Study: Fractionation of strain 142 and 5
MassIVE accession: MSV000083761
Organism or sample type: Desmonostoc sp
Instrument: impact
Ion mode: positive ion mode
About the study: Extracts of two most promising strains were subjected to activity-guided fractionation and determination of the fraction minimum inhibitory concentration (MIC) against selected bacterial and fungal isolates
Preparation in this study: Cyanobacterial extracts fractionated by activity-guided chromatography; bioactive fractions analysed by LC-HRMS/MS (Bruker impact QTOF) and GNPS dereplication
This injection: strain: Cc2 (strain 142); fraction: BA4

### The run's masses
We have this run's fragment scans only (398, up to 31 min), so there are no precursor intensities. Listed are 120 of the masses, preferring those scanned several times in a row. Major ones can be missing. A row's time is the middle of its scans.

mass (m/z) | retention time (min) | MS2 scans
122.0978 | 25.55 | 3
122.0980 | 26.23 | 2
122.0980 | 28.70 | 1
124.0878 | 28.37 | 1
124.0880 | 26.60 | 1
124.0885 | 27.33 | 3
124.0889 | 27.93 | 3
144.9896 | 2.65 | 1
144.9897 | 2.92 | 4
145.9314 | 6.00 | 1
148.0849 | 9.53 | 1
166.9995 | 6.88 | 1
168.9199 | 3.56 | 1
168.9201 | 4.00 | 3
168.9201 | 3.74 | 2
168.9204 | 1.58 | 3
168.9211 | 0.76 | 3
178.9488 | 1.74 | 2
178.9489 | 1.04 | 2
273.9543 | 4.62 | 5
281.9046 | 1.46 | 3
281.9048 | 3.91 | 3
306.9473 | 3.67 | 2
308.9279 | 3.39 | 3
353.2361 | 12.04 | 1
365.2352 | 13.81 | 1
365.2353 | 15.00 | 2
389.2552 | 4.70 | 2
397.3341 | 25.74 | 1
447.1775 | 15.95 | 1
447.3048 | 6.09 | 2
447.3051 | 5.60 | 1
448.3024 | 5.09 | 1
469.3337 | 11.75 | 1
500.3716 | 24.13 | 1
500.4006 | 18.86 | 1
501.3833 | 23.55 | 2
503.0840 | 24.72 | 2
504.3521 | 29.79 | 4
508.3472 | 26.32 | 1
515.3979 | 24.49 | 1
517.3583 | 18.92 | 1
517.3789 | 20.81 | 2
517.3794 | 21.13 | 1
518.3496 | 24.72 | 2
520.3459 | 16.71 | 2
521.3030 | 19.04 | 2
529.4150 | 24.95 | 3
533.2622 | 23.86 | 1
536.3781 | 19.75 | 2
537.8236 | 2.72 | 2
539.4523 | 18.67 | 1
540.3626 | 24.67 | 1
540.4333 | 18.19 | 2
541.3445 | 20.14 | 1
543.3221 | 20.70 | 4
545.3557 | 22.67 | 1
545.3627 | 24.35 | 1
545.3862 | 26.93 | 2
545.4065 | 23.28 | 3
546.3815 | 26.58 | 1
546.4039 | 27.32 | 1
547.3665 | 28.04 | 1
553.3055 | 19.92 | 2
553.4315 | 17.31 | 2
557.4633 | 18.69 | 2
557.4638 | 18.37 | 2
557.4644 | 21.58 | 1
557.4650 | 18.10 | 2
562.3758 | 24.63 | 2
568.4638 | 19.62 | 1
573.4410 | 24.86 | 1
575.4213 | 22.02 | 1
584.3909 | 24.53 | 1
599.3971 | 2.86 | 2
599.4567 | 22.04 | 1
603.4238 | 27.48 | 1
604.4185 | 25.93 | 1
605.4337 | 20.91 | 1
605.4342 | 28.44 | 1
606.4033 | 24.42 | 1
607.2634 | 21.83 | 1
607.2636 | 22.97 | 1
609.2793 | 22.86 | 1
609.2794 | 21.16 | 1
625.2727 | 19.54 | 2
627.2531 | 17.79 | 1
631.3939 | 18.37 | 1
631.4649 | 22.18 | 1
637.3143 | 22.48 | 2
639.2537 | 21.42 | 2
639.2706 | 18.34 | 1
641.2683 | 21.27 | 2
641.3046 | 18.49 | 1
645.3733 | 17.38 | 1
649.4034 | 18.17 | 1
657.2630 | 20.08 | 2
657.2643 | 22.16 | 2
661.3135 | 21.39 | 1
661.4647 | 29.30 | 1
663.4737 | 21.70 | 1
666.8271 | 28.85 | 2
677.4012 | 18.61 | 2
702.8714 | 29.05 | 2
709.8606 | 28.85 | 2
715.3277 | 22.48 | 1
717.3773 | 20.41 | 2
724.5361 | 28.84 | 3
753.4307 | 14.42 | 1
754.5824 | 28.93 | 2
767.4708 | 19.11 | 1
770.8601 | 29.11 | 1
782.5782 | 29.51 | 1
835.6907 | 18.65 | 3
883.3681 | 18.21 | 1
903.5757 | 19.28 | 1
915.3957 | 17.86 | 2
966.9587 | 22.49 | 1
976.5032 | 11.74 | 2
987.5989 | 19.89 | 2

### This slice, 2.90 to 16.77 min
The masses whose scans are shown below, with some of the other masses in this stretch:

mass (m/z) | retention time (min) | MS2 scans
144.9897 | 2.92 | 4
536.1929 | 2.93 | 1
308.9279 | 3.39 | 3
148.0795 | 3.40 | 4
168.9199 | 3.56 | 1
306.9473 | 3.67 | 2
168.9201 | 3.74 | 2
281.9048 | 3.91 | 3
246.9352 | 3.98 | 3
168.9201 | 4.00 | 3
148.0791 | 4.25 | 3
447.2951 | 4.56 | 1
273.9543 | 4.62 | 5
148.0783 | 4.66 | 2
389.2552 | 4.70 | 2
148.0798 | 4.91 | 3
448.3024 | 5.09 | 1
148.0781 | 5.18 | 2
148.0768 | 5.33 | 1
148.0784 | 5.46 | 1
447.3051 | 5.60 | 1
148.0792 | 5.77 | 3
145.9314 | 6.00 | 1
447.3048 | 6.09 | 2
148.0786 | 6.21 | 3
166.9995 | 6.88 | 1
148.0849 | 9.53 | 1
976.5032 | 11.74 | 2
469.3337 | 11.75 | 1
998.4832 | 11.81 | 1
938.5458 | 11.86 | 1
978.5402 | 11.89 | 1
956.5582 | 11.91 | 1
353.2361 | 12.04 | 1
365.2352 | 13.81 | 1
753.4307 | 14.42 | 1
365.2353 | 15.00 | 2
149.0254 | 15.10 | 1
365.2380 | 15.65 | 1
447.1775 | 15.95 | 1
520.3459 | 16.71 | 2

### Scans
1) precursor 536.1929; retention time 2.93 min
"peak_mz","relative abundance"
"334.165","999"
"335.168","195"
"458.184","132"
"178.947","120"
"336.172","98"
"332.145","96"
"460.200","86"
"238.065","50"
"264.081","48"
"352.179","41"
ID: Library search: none. Ranked ion formulas (unconfirmed): C24H35KNO10+, score 0.12.

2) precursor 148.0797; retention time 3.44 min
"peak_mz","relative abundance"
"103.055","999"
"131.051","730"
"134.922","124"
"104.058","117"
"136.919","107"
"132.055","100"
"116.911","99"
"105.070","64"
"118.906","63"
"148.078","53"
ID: Ion formula C9H10NO+; adduct and structure open. Estimated probability 0.91.
Fragment ions:
  m/z 148.078 C9H10NO+ precursor
  m/z 131.051 C9H7O+
  m/z 105.070 C8H9+
  m/z 103.055 C8H7+

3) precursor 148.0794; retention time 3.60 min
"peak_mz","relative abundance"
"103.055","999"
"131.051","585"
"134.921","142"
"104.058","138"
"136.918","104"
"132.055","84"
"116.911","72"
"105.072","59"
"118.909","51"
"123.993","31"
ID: Ion formula C9H10NO+; adduct and structure open. Estimated probability 0.91.
Fragment ions:
  m/z 131.051 C9H7O+
  m/z 105.072 C8H9+
  m/z 103.055 C8H7+

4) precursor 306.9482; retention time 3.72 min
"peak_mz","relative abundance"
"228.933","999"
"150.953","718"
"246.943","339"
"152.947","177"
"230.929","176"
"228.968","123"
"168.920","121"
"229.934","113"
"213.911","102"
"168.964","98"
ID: Likely inorganic or metal-containing ion. Estimated probability 0.80.

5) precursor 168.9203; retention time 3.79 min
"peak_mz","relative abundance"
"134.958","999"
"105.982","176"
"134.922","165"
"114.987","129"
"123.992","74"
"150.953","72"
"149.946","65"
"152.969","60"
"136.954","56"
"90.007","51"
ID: Likely inorganic or metal-containing ion. Estimated probability 0.80.

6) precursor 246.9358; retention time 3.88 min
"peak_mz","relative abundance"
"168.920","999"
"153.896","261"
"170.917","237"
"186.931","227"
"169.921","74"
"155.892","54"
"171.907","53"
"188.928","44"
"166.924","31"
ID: Likely inorganic or metal-containing ion. Estimated probability 0.80.

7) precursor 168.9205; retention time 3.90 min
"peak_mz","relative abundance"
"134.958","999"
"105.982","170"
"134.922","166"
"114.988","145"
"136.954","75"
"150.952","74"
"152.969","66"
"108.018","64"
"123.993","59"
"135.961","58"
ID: Likely inorganic or metal-containing ion. Estimated probability 0.80.

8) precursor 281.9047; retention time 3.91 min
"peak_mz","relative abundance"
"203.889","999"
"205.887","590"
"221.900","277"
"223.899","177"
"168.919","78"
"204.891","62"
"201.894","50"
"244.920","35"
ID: Likely inorganic or metal-containing ion. Estimated probability 0.80.

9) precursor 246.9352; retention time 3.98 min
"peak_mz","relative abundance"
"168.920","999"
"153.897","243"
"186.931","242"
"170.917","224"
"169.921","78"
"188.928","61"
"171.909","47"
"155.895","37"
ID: Likely inorganic or metal-containing ion. Estimated probability 0.80.

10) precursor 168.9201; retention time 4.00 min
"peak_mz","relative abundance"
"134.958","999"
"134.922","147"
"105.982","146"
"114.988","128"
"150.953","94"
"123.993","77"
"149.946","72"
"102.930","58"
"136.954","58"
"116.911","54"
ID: Likely inorganic or metal-containing ion. Estimated probability 0.80.

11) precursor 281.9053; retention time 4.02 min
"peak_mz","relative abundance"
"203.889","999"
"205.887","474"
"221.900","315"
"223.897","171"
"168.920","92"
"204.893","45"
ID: Likely inorganic or metal-containing ion. Estimated probability 0.80.

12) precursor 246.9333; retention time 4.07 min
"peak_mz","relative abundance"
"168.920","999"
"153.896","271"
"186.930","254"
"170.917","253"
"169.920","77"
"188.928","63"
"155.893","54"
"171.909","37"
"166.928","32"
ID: Likely inorganic or metal-containing ion. Estimated probability 0.80.

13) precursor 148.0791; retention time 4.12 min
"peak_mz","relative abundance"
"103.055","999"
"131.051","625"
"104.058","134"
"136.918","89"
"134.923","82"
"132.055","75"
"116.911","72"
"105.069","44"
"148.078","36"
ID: Ion formula C9H10NO+; adduct and structure open. Estimated probability 0.91.
Fragment ions:
  m/z 148.078 C9H10NO+ precursor
  m/z 131.051 C9H7O+
  m/z 105.069 C8H9+
  m/z 103.055 C8H7+

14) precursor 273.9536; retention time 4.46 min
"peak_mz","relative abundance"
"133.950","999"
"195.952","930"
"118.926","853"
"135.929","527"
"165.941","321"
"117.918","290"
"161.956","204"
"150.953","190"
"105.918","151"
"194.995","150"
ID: Likely inorganic or metal-containing ion. Estimated probability 0.80.

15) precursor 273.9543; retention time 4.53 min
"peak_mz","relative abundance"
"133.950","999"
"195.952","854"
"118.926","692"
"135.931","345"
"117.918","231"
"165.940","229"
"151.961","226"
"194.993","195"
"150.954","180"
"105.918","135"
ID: Likely inorganic or metal-containing ion. Estimated probability 0.80.

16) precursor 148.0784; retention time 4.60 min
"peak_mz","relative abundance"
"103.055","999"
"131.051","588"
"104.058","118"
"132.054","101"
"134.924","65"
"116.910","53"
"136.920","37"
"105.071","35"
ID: Ion formula C9H10NO+; adduct and structure open. Estimated probability 1.00. Likely class: Cinnamic acids and derivatives.
Fragment ions:
  m/z 131.051 C9H7O+
  m/z 103.055 C8H7+

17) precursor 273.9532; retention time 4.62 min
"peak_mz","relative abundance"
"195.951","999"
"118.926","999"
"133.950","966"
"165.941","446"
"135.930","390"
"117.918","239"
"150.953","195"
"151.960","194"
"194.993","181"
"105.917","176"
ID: Likely inorganic or metal-containing ion. Estimated probability 0.80.

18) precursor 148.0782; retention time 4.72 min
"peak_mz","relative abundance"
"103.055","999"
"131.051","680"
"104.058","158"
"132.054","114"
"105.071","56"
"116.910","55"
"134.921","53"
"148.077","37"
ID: Ion formula C9H10NO+; adduct and structure open. Estimated probability 1.00.
Fragment ions:
  m/z 148.077 C9H10NO+ precursor
  m/z 131.051 C9H7O+
  m/z 105.071 C8H9+
  m/z 103.055 C8H7+

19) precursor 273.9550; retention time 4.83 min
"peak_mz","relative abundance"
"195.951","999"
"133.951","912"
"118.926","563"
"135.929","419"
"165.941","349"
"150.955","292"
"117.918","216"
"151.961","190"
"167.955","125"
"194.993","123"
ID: Likely inorganic or metal-containing ion. Estimated probability 0.80.

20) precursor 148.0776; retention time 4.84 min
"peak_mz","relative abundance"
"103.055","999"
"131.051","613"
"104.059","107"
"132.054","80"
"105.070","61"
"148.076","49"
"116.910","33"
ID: Ion formula C9H10NO+; adduct and structure open. Estimated probability 1.00. Likely class: Cinnamic acids and derivatives.
Fragment ions:
  m/z 148.076 C9H10NO+ precursor
  m/z 131.051 C9H7O+
  m/z 105.070 C8H9+
  m/z 103.055 C8H7+

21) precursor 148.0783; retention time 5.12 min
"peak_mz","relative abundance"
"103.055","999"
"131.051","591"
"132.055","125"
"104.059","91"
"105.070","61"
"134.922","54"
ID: Ion formula C9H10NO+; adduct and structure open. Estimated probability 1.00.
Fragment ions:
  m/z 131.051 C9H7O+
  m/z 105.070 C8H9+
  m/z 103.055 C8H7+

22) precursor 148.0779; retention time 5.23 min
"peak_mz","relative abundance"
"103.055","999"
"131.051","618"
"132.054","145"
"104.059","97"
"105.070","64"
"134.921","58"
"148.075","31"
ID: Ion formula C9H10NO+; adduct and structure open. Estimated probability 1.00.
Fragment ions:
  m/z 131.051 C9H7O+
  m/z 105.070 C8H9+
  m/z 103.055 C8H7+

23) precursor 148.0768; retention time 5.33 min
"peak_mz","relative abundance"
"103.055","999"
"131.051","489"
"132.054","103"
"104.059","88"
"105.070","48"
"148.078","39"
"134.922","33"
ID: Ion formula C9H10NO+; adduct and structure open. Estimated probability 1.00.
Fragment ions:
  m/z 148.078 C9H10NO+ precursor
  m/z 131.051 C9H7O+
  m/z 105.070 C8H9+
  m/z 103.055 C8H7+

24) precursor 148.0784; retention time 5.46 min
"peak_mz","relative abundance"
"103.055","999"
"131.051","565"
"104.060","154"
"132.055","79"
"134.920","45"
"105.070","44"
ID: Ion formula C9H10NO+; adduct and structure open. Estimated probability 1.00.
Fragment ions:
  m/z 131.051 C9H7O+
  m/z 105.070 C8H9+
  m/z 103.055 C8H7+

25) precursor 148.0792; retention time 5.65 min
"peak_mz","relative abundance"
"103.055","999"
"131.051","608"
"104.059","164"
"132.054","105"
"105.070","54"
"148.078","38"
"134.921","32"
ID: Ion formula C9H10NO+; adduct and structure open. Estimated probability 0.91.
Fragment ions:
  m/z 148.078 C9H10NO+ precursor
  m/z 131.051 C9H7O+
  m/z 105.070 C8H9+
  m/z 103.055 C8H7+

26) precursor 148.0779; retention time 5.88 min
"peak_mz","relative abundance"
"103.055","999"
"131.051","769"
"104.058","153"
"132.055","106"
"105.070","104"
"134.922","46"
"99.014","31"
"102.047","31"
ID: Ion formula C9H10NO+; adduct and structure open. Estimated probability 1.00.
Fragment ions:
  m/z 131.051 C9H7O+
  m/z 105.070 C8H9+
  m/z 103.055 C8H7+

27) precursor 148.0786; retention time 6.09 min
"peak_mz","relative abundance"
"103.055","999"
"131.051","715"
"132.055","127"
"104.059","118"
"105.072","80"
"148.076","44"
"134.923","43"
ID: Ion formula C9H10NO+; adduct and structure open. Estimated probability 1.00.
Fragment ions:
  m/z 148.076 C9H10NO+ precursor
  m/z 131.051 C9H7O+
  m/z 105.072 C8H9+
  m/z 103.055 C8H7+

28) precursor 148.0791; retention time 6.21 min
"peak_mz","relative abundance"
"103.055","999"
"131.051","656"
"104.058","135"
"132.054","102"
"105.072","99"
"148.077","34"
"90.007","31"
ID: Ion formula C9H10NO+; adduct and structure open. Estimated probability 0.91.
Fragment ions:
  m/z 148.077 C9H10NO+ precursor
  m/z 131.051 C9H7O+
  m/z 105.072 C8H9+
  m/z 103.055 C8H7+

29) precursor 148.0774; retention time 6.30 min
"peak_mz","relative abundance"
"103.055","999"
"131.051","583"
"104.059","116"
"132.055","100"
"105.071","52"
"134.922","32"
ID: Ion formula C9H10NO+; adduct and structure open. Estimated probability 1.00. Likely class: Cinnamic acids and derivatives.
Fragment ions:
  m/z 131.051 C9H7O+
  m/z 105.071 C8H9+
  m/z 103.055 C8H7+

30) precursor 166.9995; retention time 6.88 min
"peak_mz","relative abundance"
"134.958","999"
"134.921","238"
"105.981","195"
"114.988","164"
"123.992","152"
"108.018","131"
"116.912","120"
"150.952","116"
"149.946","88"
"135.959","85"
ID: Likely inorganic or metal-containing ion. Estimated probability 0.80.

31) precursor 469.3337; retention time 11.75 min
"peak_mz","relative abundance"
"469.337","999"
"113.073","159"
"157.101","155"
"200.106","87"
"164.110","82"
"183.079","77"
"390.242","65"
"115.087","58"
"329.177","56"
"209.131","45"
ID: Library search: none. No confident formula. Small ions: 115.087 C5H11N2O+, 113.073 C5H9N2O+.

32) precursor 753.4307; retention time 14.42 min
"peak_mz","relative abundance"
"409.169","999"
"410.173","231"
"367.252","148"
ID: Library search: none. Ranked ion formulas (unconfirmed): C36H65O16+, score 0.24.

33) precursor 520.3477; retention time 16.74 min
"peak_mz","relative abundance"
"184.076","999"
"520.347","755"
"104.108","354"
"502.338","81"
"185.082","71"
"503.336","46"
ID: Likely formula C26H50NO7P ([M+H]+, ion C26H51NO7P+). Estimated probability 0.98.
Fragment ions:
  m/z 520.347 C26H51NO7P+ precursor
  m/z 502.338 C26H49NO6P+
  m/z 104.108 C5H14NO+

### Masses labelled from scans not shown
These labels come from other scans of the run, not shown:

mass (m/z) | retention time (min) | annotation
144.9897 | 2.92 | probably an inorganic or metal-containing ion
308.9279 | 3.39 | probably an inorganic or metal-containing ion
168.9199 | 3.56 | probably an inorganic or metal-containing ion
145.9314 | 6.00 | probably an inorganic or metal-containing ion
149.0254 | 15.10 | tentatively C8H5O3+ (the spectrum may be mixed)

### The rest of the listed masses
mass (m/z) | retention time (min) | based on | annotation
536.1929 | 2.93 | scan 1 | unknown
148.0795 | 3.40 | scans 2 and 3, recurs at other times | C9H10NO+ (perhaps background, or a peak's tail)
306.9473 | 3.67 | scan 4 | probably an inorganic or metal-containing ion
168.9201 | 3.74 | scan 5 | probably an inorganic or metal-containing ion
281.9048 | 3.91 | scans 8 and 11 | probably an inorganic or metal-containing ion
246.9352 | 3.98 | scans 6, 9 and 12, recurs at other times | probably an inorganic or metal-containing ion (perhaps background, or a peak's tail)
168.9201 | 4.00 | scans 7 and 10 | probably an inorganic or metal-containing ion
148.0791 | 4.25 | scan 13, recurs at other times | C9H10NO+ (perhaps background, or a peak's tail)
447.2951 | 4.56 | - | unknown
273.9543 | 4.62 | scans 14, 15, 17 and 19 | probably an inorganic or metal-containing ion
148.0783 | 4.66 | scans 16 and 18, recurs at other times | C9H10NO+ (perhaps background, or a peak's tail)
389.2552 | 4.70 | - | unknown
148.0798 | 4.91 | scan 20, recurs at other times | C9H10NO+ (perhaps background, or a peak's tail)
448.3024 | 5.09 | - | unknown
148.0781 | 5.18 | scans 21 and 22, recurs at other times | C9H10NO+ (perhaps background, or a peak's tail)
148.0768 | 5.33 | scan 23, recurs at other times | C9H10NO+ (perhaps background, or a peak's tail)
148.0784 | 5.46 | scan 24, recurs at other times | C9H10NO+ (perhaps background, or a peak's tail)
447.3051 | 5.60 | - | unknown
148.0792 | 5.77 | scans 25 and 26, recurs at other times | C9H10NO+ (perhaps background, or a peak's tail)
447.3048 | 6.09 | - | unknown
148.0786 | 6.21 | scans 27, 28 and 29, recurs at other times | C9H10NO+ (perhaps background, or a peak's tail)
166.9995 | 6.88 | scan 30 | probably an inorganic or metal-containing ion
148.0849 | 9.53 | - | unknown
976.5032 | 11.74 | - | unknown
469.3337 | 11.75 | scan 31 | unknown
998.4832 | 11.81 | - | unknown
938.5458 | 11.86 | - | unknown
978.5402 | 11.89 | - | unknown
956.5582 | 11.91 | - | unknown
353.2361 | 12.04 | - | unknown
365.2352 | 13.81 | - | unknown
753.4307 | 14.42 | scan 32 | unknown
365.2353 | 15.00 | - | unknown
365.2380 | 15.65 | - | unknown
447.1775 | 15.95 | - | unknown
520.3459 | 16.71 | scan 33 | probably C26H50NO7P [M+H]+